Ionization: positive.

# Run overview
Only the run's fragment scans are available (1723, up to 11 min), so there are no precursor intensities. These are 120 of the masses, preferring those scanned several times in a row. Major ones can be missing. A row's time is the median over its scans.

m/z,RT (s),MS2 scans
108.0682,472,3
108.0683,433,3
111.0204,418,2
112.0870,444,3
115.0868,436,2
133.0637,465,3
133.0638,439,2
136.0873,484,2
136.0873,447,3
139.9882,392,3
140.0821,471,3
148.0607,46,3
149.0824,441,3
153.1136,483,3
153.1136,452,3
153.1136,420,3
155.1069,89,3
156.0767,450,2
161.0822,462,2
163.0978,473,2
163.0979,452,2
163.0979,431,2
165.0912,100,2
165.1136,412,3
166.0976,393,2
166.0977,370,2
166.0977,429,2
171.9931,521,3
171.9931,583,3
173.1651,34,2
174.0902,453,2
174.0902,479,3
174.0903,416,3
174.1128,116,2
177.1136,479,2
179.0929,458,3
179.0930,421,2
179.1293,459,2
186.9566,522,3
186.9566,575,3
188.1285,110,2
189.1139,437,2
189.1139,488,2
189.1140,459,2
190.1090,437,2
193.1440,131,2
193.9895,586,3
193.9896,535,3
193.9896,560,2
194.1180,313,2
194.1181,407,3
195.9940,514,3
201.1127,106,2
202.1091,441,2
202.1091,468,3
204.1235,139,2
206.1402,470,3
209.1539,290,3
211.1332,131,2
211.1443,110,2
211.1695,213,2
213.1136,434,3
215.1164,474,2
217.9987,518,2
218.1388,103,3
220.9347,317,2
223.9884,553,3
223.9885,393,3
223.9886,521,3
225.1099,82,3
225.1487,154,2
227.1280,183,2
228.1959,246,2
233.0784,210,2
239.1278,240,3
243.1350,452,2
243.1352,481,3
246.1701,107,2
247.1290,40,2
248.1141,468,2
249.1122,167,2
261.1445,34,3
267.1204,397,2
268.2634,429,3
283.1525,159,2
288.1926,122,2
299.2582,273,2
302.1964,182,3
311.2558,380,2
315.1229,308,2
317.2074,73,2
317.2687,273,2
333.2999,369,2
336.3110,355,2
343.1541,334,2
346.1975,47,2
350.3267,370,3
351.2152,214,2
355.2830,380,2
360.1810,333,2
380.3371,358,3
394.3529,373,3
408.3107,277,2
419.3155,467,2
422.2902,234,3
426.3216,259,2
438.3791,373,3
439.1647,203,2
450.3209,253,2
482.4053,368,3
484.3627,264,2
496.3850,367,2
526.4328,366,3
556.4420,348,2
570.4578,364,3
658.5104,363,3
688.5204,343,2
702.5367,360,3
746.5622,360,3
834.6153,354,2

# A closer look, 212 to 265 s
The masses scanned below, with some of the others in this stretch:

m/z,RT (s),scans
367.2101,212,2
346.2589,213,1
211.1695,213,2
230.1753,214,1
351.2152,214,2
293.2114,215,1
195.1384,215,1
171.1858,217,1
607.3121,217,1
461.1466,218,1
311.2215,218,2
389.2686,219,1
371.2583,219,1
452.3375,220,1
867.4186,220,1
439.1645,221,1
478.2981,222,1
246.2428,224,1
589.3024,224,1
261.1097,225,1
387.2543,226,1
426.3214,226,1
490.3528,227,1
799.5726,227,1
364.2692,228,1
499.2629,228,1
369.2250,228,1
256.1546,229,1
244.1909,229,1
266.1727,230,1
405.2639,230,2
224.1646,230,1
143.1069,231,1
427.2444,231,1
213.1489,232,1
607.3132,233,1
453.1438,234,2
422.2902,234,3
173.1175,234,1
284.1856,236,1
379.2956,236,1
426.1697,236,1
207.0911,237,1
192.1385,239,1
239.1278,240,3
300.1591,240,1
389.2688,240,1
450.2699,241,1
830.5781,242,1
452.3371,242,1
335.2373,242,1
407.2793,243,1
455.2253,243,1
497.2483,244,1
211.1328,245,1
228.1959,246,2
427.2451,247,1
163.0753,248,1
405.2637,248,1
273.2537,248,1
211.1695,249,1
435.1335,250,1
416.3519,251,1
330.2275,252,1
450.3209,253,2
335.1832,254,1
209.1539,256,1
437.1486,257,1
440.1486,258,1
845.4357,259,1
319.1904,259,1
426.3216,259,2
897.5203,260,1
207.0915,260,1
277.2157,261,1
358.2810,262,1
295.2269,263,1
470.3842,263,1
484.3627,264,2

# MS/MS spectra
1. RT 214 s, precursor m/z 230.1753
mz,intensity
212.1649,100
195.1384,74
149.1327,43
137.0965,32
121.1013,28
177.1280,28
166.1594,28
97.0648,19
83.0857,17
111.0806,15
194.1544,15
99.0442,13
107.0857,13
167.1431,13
Ion formula C12H24NO3+; adduct and structure open.
Annotated peaks:
  83.0857 = C6H11+
  97.0648 = C6H9O+
  99.0442 = C5H7O2+
  107.0857 = C8H11+
  111.0806 = C7H11O+
  121.1013 = C9H13+
  137.0965 = C9H13O+
  149.1327 = C11H17+
  166.1594 = C11H20N+ (CH2O2 + H2O lost)
  167.1431 = C11H19O+ (CH5NO2 lost)
  177.1280 = C12H17O+ (2 H2O + NH3 lost)
  194.1544 = C12H20NO+ (2 H2O lost)
  195.1384 = C12H19O2+ (H2O + NH3 lost)
  212.1649 = C12H22NO2+ (H2O lost)

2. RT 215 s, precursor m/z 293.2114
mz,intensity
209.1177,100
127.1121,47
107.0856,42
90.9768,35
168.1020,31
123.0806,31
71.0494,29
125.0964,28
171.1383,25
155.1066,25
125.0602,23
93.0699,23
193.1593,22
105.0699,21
Ion formula C18H29O3+; adduct and structure open.
Annotated peaks:
  71.0494 = C4H7O+
  93.0699 = C7H9+
  105.0699 = C8H9+
  107.0856 = C8H11+
  123.0806 = C8H11O+
  125.0602 = C7H9O2+
  125.0964 = C8H13O+
  127.1121 = C8H15O+
  155.1066 = C9H15O2+
  171.1383 = C10H19O2+
  193.1593 = C13H21O+
  209.1177 = C12H17O3+ (C6H12 lost)

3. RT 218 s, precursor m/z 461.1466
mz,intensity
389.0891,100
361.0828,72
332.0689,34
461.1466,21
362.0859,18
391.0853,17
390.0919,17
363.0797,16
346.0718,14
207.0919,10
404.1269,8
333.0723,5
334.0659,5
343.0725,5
Tentative composition C22H23ClN6NaO2+.
Annotated peaks:
  343.0725 = C18H13ClN4Na+
  346.0718 = C18H14ClN3NaO+
  361.0828 = C18H15ClN4NaO+
  389.0891 = C18H15ClN6NaO+ (C4H8O lost)
  461.1466 = C22H23ClN6NaO2+ (precursor)

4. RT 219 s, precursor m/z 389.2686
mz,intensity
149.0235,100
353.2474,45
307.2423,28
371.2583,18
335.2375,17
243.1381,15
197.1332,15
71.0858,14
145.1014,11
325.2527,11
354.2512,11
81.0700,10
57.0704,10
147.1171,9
Ion formula C24H37O4+; adduct and structure open. Likely class: Steroids and steroid derivatives.
Annotated peaks:
  57.0704 = C4H9+
  71.0858 = C5H11+
  81.0700 = C6H9+
  145.1014 = C11H13+
  147.1171 = C11H15+
  149.0235 = C8H5O3+
  197.1332 = C15H17+
  243.1381 = C16H19O2+
  307.2423 = C23H31+
  325.2527 = C23H33O+ (CH2O2 + H2O lost)
  335.2375 = C24H31O+ (3 H2O lost)
  353.2474 = C24H33O2+ (2 H2O lost)
  371.2583 = C24H35O3+ (H2O lost)
Ranked candidates:
  9(11),(5beta)-Cholenic acid-3alpha-ol-12-one, CC(CCC(=O)O)C1CCC2C3CCC4CC(O)CCC4(C)C3=CC(=O)C12C as [M+H]+: 12%
  3-alpha-7-beta-12-keto, CC(CCC(=O)O)C1CCC2C3C(O)CC4CC(O)CCC4(C)C3CC(=O)C12C as [M+H-H2O]+: 8%
  3alpha-Hydroxy-15-oxo-5beta-chol-8-en-24-oic Acid, CC(CCC(=O)O)C1CC(=O)C2C3=C(CCC21C)C1(C)CCC(O)CC1CC3 as [M+H]+: 4%
  other: 76%

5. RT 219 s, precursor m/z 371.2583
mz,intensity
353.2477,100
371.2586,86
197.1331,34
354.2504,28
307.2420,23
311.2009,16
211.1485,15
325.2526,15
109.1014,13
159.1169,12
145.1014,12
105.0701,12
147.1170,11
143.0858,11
Ion formula C24H35O3+; adduct and structure open. May be an in-source fragment.
Annotated peaks:
  105.0701 = C8H9+
  109.1014 = C8H13+
  143.0858 = C11H11+
  145.1014 = C11H13+
  147.1170 = C11H15+
  159.1169 = C12H15+
  197.1331 = C15H17+
  211.1485 = C16H19+
  307.2420 = C23H31+ (CH2O2 + H2O lost)
  311.2009 = C21H27O2+ (C3H8O lost)
  325.2526 = C23H33O+ (CH2O2 lost)
  353.2477 = C24H33O2+ (H2O lost)
  371.2586 = C24H35O3+ (precursor)

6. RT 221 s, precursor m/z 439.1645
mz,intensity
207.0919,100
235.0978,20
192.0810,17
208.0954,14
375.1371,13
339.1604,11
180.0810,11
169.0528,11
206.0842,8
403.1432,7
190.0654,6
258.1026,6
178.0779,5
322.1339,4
Tentatively CC(O)CCc1nc(Cl)c(CO)n1Cc1ccc(-c2ccccc2-c2nn[nH]n2)cc1 or a related isomer (C22H23ClN6O2, [M+H]+).
Annotated peaks:
  169.0528 = C8H10ClN2+
  180.0810 = C13H10N+
  190.0654 = C14H8N+
  192.0810 = C14H10N+
  207.0919 = C14H11N2+
  235.0978 = C14H11N4+
  258.1026 = C17H12N3+
  339.1604 = C22H19N4+
  403.1432 = C22H20ClN6+ (2 H2O lost)
Ranked candidates for C22H23ClN6O2 [M+H]+:
  CC(O)CCc1nc(Cl)c(CO)n1Cc1ccc(-c2ccccc2-c2nn[nH]n2)cc1: 41%
  CCCC(O)c1nc(Cl)c(CO)n1Cc1ccc(-c2ccccc2-c2nn[nH]n2)cc1: 6%
  other: 53%

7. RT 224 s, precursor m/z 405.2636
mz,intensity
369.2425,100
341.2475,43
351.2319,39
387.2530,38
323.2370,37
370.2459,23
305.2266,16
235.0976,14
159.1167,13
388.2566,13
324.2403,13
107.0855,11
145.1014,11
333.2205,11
Tentative: 3a-7,12-diketo-cholanic-acid (C24H36O5, [M+H]+), CC(CCC(=O)O)C1CCC2C3C(=O)CC4CC(O)CCC4(C)C3CC(=O)C12C, or a close isomer.
Annotated peaks:
  107.0855 = C8H11+
  145.1014 = C11H13+
  159.1167 = C12H15+
  305.2266 = C23H29+
  323.2370 = C23H31O+
  341.2475 = C23H33O2+ (CH2O2 + H2O lost)
  351.2319 = C24H31O2+ (3 H2O lost)
  369.2425 = C24H33O3+ (2 H2O lost)
  387.2530 = C24H35O4+ (H2O lost)

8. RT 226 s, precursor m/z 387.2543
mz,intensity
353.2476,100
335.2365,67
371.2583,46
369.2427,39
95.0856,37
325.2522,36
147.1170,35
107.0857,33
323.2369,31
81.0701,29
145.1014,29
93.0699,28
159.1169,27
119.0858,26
Appears at about the same time as scan 7, and together they fit one molecule, C24H36O5, as [M+H]+ there and [M+H-H2O]+ here. So this ion is probably C24H35O4+.
Annotated peaks:
  81.0701 = C6H9+
  93.0699 = C7H9+
  95.0856 = C7H11+
  107.0857 = C8H11+
  119.0858 = C9H11+
  145.1014 = C11H13+
  147.1170 = C11H15+
  159.1169 = C12H15+
  323.2369 = C23H31O+ (CH2O2 + H2O lost)
  325.2522 = C23H33O+ (CH2O3 lost)
  369.2427 = C24H33O3+ (H2O lost)

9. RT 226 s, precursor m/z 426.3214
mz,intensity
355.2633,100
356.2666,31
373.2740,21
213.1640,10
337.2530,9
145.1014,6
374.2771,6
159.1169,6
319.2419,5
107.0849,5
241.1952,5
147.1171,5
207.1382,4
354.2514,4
[M+NH4]+, C24H40O5, CC(CCC(=O)O)C1CCC2C3C(O)CC4CC(O)CCC4(C)C3CC(O)C12C, cholic acid [level 2].
Annotated peaks:
  107.0849 = C8H11+
  145.1014 = C11H13+
  147.1171 = C11H15+
  159.1169 = C12H15+
  213.1640 = C16H21+
  337.2530 = C24H33O+
  355.2633 = C24H35O2+
  373.2740 = C24H37O3+ (2 H2O + NH3 lost)

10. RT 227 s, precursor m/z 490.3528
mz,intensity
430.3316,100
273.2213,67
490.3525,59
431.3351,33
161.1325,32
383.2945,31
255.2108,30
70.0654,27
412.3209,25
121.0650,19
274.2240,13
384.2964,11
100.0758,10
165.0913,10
Ion C29H48NO5+, likely [M+H]+ of C29H47NO5; structure open.
Annotated peaks:
  70.0654 = C4H8N+
  100.0758 = C5H10NO+
  121.0650 = C8H9O+
  161.1325 = C12H17+
  165.0913 = C10H13O2+
  255.2108 = C19H27+
  273.2213 = C19H29O+
  383.2945 = C26H39O2+
  412.3209 = C27H42NO2+ (C2H6O3 lost)
  430.3316 = C27H44NO3+ (C2H4O2 lost)
  490.3525 = C29H48NO5+ (precursor)
Ranked candidates for C29H47NO5 [M+H]+:
  CC(=O)OC1CC(CO)CNC12OC1CC3C4CCC5CC(O)CCC5(C)C4CCC3(C)C1C2C (in silico): 10%
  other: 90%

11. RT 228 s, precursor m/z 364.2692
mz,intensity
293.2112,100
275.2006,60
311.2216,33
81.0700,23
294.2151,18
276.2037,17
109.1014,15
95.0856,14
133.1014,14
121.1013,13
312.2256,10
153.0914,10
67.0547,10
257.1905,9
Ion C18H38NO6+, likely [M+NH4]+ of C18H34O6; structure open.
Annotated peaks:
  67.0547 = C5H7+
  81.0700 = C6H9+
  95.0856 = C7H11+
  109.1014 = C8H13+
  121.1013 = C9H13+
  133.1014 = C10H13+
  153.0914 = C9H13O2+
  275.2006 = C18H27O2+
  293.2112 = C18H29O3+
  311.2216 = C18H31O4+ (2 H2O + NH3 lost)

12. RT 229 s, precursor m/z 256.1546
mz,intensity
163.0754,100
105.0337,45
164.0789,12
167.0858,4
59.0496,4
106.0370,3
Ion formula C13H22NO4+; adduct and structure open.
Annotated peaks:
  105.0337 = C7H5O+
  163.0754 = C10H11O2+

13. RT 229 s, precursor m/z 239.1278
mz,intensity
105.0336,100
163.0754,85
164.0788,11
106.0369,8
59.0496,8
Ion C13H19O4+, likely [M+H]+ of C13H18O4; structure open.
Annotated peaks:
  59.0496 = C3H7O+
  105.0336 = C7H5O+
  163.0754 = C10H11O2+ (C3H8O2 lost)

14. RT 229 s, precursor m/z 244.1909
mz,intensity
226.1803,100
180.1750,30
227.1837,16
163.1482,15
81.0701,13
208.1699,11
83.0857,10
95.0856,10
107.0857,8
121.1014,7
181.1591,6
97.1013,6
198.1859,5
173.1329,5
Ion C13H26NO3+, likely [M+H]+ of C13H25NO3; structure open.
Annotated peaks:
  81.0701 = C6H9+
  83.0857 = C6H11+
  95.0856 = C7H11+
  97.1013 = C7H13+
  107.0857 = C8H11+
  121.1014 = C9H13+
  163.1482 = C12H19+
  173.1329 = C13H17+
  180.1750 = C12H22N+ (CH2O2 + H2O lost)
  181.1591 = C12H21O+ (CH5NO2 lost)
  198.1859 = C12H24NO+ (CH2O2 lost)
  208.1699 = C13H22NO+ (2 H2O lost)
  226.1803 = C13H24NO2+ (H2O lost)
Ranked candidates for C13H25NO3 [M+H]+:
  13-amino-13-oxotridecanoic acid, NC(=O)CCCCCCCCCCCC(=O)O (in silico): 21%
  other: 79%

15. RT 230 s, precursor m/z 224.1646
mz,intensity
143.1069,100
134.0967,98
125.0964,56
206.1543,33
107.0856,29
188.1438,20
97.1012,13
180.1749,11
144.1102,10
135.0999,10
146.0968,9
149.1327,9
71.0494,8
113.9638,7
Ion formula C13H22NO2+; adduct and structure open.
Annotated peaks:
  71.0494 = C4H7O+
  97.1012 = C7H13+
  107.0856 = C8H11+
  125.0964 = C8H13O+ (C5H9NO lost)
  134.0967 = C9H12N+ (C4H10O2 lost)
  143.1069 = C8H15O2+ (C5H7N lost)
  146.0968 = C10H12N+
  149.1327 = C11H17+ (C2H5NO2 lost)
  180.1749 = C12H22N+ (CO2 lost)
  188.1438 = C13H18N+ (2 H2O lost)
  206.1543 = C13H20NO+ (H2O lost)

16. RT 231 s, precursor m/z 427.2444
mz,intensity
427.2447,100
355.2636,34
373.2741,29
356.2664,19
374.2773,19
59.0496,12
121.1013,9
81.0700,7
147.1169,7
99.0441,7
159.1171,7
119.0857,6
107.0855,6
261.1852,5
Elutes with scan 7, and the two masses fit one molecule, C24H36O5, as [M+H]+ there and [M+Na]+ here. Without that clue: Low-mass fragments fit 159.1171 C12H15+, 147.1169 C11H15+, 121.1013 C9H13+, 119.0857 C9H11+, 107.0855 C8H11+, 99.0441 C5H7O2+, 81.0700 C6H9+, 59.0496 C3H7O+. No confident formula. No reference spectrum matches.

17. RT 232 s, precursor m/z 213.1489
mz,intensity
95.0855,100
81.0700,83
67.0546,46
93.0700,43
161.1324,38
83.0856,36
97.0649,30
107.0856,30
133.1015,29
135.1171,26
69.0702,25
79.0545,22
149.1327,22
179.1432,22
Ion formula C12H21O3+; adduct and structure open.
Annotated peaks:
  67.0546 = C5H7+
  69.0702 = C5H9+
  79.0545 = C6H7+
  81.0700 = C6H9+
  83.0856 = C6H11+
  93.0700 = C7H9+
  95.0855 = C7H11+
  97.0649 = C6H9O+
  107.0856 = C8H11+
  133.1015 = C10H13+
  135.1171 = C10H15+ (C2H6O3 lost)
  149.1327 = C11H17+ (CH2O2 + H2O lost)

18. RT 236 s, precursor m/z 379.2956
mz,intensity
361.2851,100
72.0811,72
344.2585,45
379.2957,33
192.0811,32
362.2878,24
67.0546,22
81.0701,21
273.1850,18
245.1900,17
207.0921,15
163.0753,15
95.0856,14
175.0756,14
Ion C22H39N2O3+, likely [M+H]+ of C22H38N2O3; structure open.
Annotated peaks:
  67.0546 = C5H7+
  72.0811 = C4H10N+
  81.0701 = C6H9+
  95.0856 = C7H11+
  163.0753 = C10H11O2+
  175.0756 = C11H11O2+
  245.1900 = C17H25O+
  344.2585 = C22H34NO2+ (H2O + NH3 lost)
  361.2851 = C22H37N2O2+ (H2O lost)
  379.2957 = C22H39N2O3+ (precursor)

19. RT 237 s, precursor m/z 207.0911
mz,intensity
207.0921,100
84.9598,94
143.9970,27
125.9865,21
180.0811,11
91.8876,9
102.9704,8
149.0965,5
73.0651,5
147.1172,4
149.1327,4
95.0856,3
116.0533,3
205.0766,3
Tentative composition C14H11N2+. May be an in-source fragment. Much of the strong signal is not assigned to this ion.

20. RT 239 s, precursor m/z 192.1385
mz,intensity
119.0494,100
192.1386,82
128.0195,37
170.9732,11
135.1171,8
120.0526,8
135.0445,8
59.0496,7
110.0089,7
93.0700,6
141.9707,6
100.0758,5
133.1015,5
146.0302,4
Ion formula C12H18NO+; adduct and structure open.
Annotated peaks:
  59.0496 = C3H7O+
  93.0700 = C7H9+ (C5H9NO lost)
  100.0758 = C5H10NO+ (C7H8 lost)
  119.0494 = C8H7O+ (C4H11N lost)
  133.1015 = C10H13+ (C2H5NO lost)
  135.1171 = C10H15+ (C2H3NO lost)
  192.1386 = C12H18NO+ (precursor)

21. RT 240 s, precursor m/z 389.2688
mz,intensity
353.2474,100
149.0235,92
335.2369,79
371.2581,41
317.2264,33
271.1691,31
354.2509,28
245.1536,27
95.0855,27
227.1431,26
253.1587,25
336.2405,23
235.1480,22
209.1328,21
Ion formula C24H37O4+; adduct and structure open.
Annotated peaks:
  95.0855 = C7H11+
  149.0235 = C8H5O3+
  209.1328 = C16H17+
  227.1431 = C16H19O+
  245.1536 = C16H21O2+
  271.1691 = C18H23O2+
  317.2264 = C24H29+
  335.2369 = C24H31O+ (3 H2O lost)
  353.2474 = C24H33O2+ (2 H2O lost)
  371.2581 = C24H35O3+ (H2O lost)

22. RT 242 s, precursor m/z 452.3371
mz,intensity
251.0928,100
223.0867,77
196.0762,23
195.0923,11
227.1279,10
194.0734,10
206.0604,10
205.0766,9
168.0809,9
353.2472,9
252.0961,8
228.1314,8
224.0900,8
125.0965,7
Tentative composition C26H46NO5+. A better scan would help confirm this. Much of the strong signal is not assigned to this ion.

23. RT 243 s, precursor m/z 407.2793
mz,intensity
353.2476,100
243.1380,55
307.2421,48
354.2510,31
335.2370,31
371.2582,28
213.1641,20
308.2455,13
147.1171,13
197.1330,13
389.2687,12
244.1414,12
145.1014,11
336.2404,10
3-alpha-7-beta-12-keto, C24H38O5, [M+H]+, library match (level 2). SMILES CC(CCC(=O)O)C1CCC2C3C(O)CC4CC(O)CCC4(C)C3CC(=O)C12C Regioisomers cannot be ruled out by MS2.
Annotated peaks:
  145.1014 = C11H13+
  147.1171 = C11H15+
  197.1330 = C15H17+
  213.1641 = C16H21+
  307.2421 = C23H31+
  335.2370 = C24H31O+
  353.2476 = C24H33O2+ (3 H2O lost)
  371.2582 = C24H35O3+ (2 H2O lost)
  389.2687 = C24H37O4+ (H2O lost)

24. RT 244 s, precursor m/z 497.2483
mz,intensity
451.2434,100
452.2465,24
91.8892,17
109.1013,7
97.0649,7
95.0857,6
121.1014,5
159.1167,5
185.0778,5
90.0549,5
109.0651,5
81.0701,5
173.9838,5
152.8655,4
Precursor loses CH2O2 to 451.2434. Low-mass fragments fit 109.1013 C8H13+, 97.0649 C6H9O+, 95.0857 C7H11+. No confident formula. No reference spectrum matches.

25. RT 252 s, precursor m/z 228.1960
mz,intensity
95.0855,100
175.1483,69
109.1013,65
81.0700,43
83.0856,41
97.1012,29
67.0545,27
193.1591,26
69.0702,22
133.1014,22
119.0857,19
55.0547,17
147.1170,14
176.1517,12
Ion formula C13H26NO2+; adduct and structure open. Likely class: Fatty Acyls.
Annotated peaks:
  55.0547 = C4H7+
  67.0545 = C5H7+
  69.0702 = C5H9+
  81.0700 = C6H9+
  83.0856 = C6H11+
  95.0855 = C7H11+
  97.1012 = C7H13+
  109.1013 = C8H13+
  119.0857 = C9H11+
  133.1014 = C10H13+
  147.1170 = C11H15+
  175.1483 = C13H19+ (2 H2O + NH3 lost)
  193.1591 = C13H21O+ (H2O + NH3 lost)

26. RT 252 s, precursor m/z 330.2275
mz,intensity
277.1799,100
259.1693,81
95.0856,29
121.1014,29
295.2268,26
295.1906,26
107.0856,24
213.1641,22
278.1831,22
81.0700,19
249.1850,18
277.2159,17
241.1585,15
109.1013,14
Ion C17H32NO5+, likely [M+NH4]+ of C17H28O5; structure open.
Annotated peaks:
  81.0700 = C6H9+
  95.0856 = C7H11+
  107.0856 = C8H11+
  109.1013 = C8H13+
  121.1014 = C9H13+
  213.1641 = C16H21+
  241.1585 = C17H21O+
  249.1850 = C16H25O2+
  259.1693 = C17H23O2+
  277.1799 = C17H25O3+ (2 H2O + NH3 lost)
  295.1906 = C17H27O4+ (H2O + NH3 lost)

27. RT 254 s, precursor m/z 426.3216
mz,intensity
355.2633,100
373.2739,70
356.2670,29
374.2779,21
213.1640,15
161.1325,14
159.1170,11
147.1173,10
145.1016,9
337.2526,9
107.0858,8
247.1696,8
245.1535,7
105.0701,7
cholic acid, C24H40O5, [M+NH4]+, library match (level 2). SMILES CC(CCC(=O)O)C1CCC2C3C(O)CC4CC(O)CCC4(C)C3CC(O)C12C.
Annotated peaks:
  105.0701 = C8H9+
  107.0858 = C8H11+
  145.1016 = C11H13+
  147.1173 = C11H15+
  159.1170 = C12H15+
  161.1325 = C12H17+
  213.1640 = C16H21+
  337.2526 = C24H33O+
  355.2633 = C24H35O2+
  373.2739 = C24H37O3+ (2 H2O + NH3 lost)

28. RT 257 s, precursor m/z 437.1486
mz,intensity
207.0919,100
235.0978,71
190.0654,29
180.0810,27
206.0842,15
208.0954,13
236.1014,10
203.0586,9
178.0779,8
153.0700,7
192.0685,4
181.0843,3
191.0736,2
Neutral formula C22H21ClN6O2 ([M+H]+); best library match Losartan carboxylic acid, SMILES CCCCc1nc(Cl)c(C(=O)O)n1Cc1ccc(-c2ccccc2-c2nn[nH]n2)cc1. No standard was run, so an isomer is possible.
Annotated peaks:
  153.0700 = C12H9+
  180.0810 = C13H10N+
  190.0654 = C14H8N+
  203.0586 = C8H12ClN2O2+ (piece *n1c(CCCC)nc(Cl)c1C(=O)O)
  206.0842 = C14H10N2+•
  207.0919 = C14H11N2+
  235.0978 = C14H11N4+ (piece *Cc1ccc(-c2ccccc2-c2nn[nH]n2)cc1)

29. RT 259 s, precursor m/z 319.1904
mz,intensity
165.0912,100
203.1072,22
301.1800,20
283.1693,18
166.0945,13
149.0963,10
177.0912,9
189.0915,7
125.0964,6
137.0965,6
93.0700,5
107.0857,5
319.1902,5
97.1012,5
Ion formula C19H27O4+; adduct and structure open.
Annotated peaks:
  93.0700 = C7H9+
  97.1012 = C7H13+
  107.0857 = C8H11+
  125.0964 = C8H13O+
  137.0965 = C9H13O+
  149.0963 = C10H13O+
  165.0912 = C10H13O2+
  177.0912 = C11H13O2+
  189.0915 = C12H13O2+
  203.1072 = C13H15O2+
  283.1693 = C19H23O2+ (2 H2O lost)
  301.1800 = C19H25O3+ (H2O lost)
  319.1902 = C19H27O4+ (precursor)

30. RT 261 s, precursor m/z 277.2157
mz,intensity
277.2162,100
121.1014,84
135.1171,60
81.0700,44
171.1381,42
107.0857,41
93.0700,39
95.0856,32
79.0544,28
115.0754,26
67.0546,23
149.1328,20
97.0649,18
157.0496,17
Ion formula C18H29O2+; adduct and structure open.
Annotated peaks:
  67.0546 = C5H7+
  79.0544 = C6H7+
  81.0700 = C6H9+
  93.0700 = C7H9+
  95.0856 = C7H11+
  97.0649 = C6H9O+
  107.0857 = C8H11+
  115.0754 = C6H11O2+
  121.1014 = C9H13+
  135.1171 = C10H15+
  149.1328 = C11H17+
  171.1381 = C10H19O2+
  277.2162 = C18H29O2+ (precursor)

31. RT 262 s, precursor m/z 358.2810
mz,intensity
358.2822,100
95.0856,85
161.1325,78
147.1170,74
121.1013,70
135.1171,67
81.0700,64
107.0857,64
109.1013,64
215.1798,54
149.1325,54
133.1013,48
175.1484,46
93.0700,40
Low-mass fragments fit 161.1325 C12H17+, 149.1325 C11H17+, 147.1170 C11H15+, 135.1171 C10H15+, 133.1013 C10H13+, 121.1013 C9H13+, 109.1013 C8H13+, 107.0857 C8H11+, 95.0856 C7H11+, 93.0700 C7H9+, 81.0700 C6H9+. No confident formula. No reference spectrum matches.

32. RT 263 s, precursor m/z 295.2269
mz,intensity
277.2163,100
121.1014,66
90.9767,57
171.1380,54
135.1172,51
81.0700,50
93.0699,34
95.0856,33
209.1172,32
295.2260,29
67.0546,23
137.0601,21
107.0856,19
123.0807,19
Ion formula C18H31O3+; adduct and structure open.
Annotated peaks:
  67.0546 = C5H7+
  81.0700 = C6H9+
  93.0699 = C7H9+
  95.0856 = C7H11+
  107.0856 = C8H11+
  121.1014 = C9H13+
  123.0807 = C8H11O+
  135.1172 = C10H15+
  137.0601 = C8H9O2+
  171.1380 = C10H19O2+
  209.1172 = C12H17O3+ (C6H14 lost)
  277.2163 = C18H29O2+ (H2O lost)
  295.2260 = C18H31O3+ (precursor)

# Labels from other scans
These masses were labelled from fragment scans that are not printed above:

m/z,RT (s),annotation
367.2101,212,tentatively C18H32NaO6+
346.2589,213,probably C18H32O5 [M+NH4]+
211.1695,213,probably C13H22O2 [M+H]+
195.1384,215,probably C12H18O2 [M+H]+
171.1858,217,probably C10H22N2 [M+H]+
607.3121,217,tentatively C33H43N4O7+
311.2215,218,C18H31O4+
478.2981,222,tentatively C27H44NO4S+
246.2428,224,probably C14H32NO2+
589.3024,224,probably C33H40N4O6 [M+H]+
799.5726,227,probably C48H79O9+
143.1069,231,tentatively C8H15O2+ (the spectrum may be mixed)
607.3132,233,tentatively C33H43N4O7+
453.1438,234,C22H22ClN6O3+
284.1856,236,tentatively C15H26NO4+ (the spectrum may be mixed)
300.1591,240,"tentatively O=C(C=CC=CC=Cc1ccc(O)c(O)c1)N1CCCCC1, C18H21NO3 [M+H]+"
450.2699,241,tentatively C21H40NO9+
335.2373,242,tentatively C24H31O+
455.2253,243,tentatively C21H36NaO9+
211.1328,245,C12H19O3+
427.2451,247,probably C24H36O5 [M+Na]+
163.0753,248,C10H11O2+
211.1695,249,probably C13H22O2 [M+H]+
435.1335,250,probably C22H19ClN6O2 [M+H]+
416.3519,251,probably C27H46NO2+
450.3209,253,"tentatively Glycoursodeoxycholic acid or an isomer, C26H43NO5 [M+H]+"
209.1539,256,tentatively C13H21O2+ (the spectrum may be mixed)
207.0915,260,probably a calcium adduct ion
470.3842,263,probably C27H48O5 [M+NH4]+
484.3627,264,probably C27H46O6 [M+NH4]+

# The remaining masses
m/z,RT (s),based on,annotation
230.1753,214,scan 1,C12H24NO3+
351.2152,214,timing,probably [M+Na]+ of the molecule that gives 346.2589 (C18H32O5)
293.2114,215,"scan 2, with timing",probably [M+H-2H2O]+ of the molecule that gives 346.2589 (C18H32O5)
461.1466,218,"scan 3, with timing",probably [M+Na]+ of the molecule that gives 439.1645 (C22H23ClN6O2)
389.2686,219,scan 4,C24H37O4+
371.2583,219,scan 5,C24H35O3+
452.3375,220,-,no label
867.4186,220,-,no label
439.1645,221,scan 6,"tentatively CC(O)CCc1nc(Cl)c(CO)n1Cc1ccc(-c2ccccc2-c2nn[nH]n2)cc1 or an isomer, C22H23ClN6O2 [M+H]+"
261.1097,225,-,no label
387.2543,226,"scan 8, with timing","probably [M+H-H2O]+ of the molecule that gives 405.2639 (tentatively 3a-7,12-diketo-cholanic-acid or an isomer)"
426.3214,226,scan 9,"putatively cholic acid, C24H40O5 [M+NH4]+"
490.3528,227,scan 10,probably C29H47NO5 [M+H]+
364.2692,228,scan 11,probably C18H34O6 [M+NH4]+
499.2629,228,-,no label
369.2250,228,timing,probably [M+Na]+ of the molecule that gives 364.2692 (C18H34O6)
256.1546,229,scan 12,C13H22NO4+
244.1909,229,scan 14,probably C13H25NO3 [M+H]+
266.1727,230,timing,probably [M+Na]+ of the molecule that gives 244.1909 (C13H25NO3)
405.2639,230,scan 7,"tentatively 3a-7,12-diketo-cholanic-acid or an isomer, C24H36O5 [M+H]+"
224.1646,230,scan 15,C13H22NO2+
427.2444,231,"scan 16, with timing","probably [M+Na]+ of the molecule that gives 405.2639 (tentatively 3a-7,12-diketo-cholanic-acid or an isomer)"
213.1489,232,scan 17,C12H21O3+
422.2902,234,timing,"probably [M+NH4]+ of the molecule that gives 405.2639 (tentatively 3a-7,12-diketo-cholanic-acid or an isomer)"
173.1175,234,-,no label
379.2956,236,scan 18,probably C22H38N2O3 [M+H]+
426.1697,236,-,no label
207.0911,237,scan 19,tentatively C14H11N2+ (the spectrum may be mixed)
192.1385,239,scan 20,C12H18NO+
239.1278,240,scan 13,probably C13H18O4 [M+H]+
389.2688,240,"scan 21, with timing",probably [M+H-H2O]+ of the molecule that gives 407.2793 (putatively 3-alpha-7-beta-12-keto)
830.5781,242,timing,probably [2M+NH4]+ of the molecule that gives 407.2793 (putatively 3-alpha-7-beta-12-keto)
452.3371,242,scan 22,tentatively C26H46NO5+ (the spectrum may be mixed)
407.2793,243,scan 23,"putatively 3-alpha-7-beta-12-keto, C24H38O5 [M+H]+"
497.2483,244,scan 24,no label
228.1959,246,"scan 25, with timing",probably [M+NH4]+ of the molecule that gives 211.1695 (C13H22O2)
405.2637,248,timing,probably [M+H]+ of the molecule that gives 427.2451 (C24H36O5)
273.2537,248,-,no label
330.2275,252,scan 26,probably C17H28O5 [M+NH4]+
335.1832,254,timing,probably [M+Na]+ of the molecule that gives 330.2275 (C17H28O5)
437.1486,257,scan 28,"putatively Losartan carboxylic acid, C22H21ClN6O2 [M+H]+"
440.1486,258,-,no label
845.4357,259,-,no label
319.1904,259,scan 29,C19H27O4+
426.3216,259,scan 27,"putatively cholic acid, C24H40O5 [M+NH4]+"
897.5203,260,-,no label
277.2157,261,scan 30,C18H29O2+
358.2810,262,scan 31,no label
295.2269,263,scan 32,C18H31O3+

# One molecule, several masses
- At 213 s, 3 masses probably come from one molecule, C18H32O5: 346.2589 [M+NH4]+, 351.2152 [M+Na]+ and 293.2114 [M+H-2H2O]+.
- At 221 s, 2 masses probably come from one molecule, tentatively CC(O)CCc1nc(Cl)c(CO)n1Cc1ccc(-c2ccccc2-c2nn[nH]n2)cc1 or an isomer (C22H23ClN6O2): 439.1645 [M+H]+ and 461.1466 [M+Na]+.
- At 228 s, 2 masses probably come from one molecule, C18H34O6: 364.2692 [M+NH4]+ and 369.2250 [M+Na]+.
- At 229 s, 2 masses probably come from one molecule, C13H25NO3: 244.1909 [M+H]+ and 266.1727 [M+Na]+.
- At 230 s, 4 masses probably come from one molecule, tentatively 3a-7,12-diketo-cholanic-acid or an isomer (C24H36O5): 405.2639 [M+H]+, 427.2444 [M+Na]+, 422.2902 [M+NH4]+ and 387.2543 [M+H-H2O]+.
- At 243 s, 3 masses probably come from one molecule, putatively 3-alpha-7-beta-12-keto (C24H38O5): 407.2793 [M+H]+, 389.2688 [M+H-H2O]+ and 830.5781 [2M+NH4]+.
- At 247 s, 2 masses probably come from one molecule, C24H36O5: 427.2451 [M+Na]+ and 405.2637 [M+H]+.
- At 249 s, 2 masses probably come from one molecule, C13H22O2: 211.1695 [M+H]+ and 228.1959 [M+NH4]+.
- At 252 s, 2 masses probably come from one molecule, C17H28O5: 330.2275 [M+NH4]+ and 335.1832 [M+Na]+.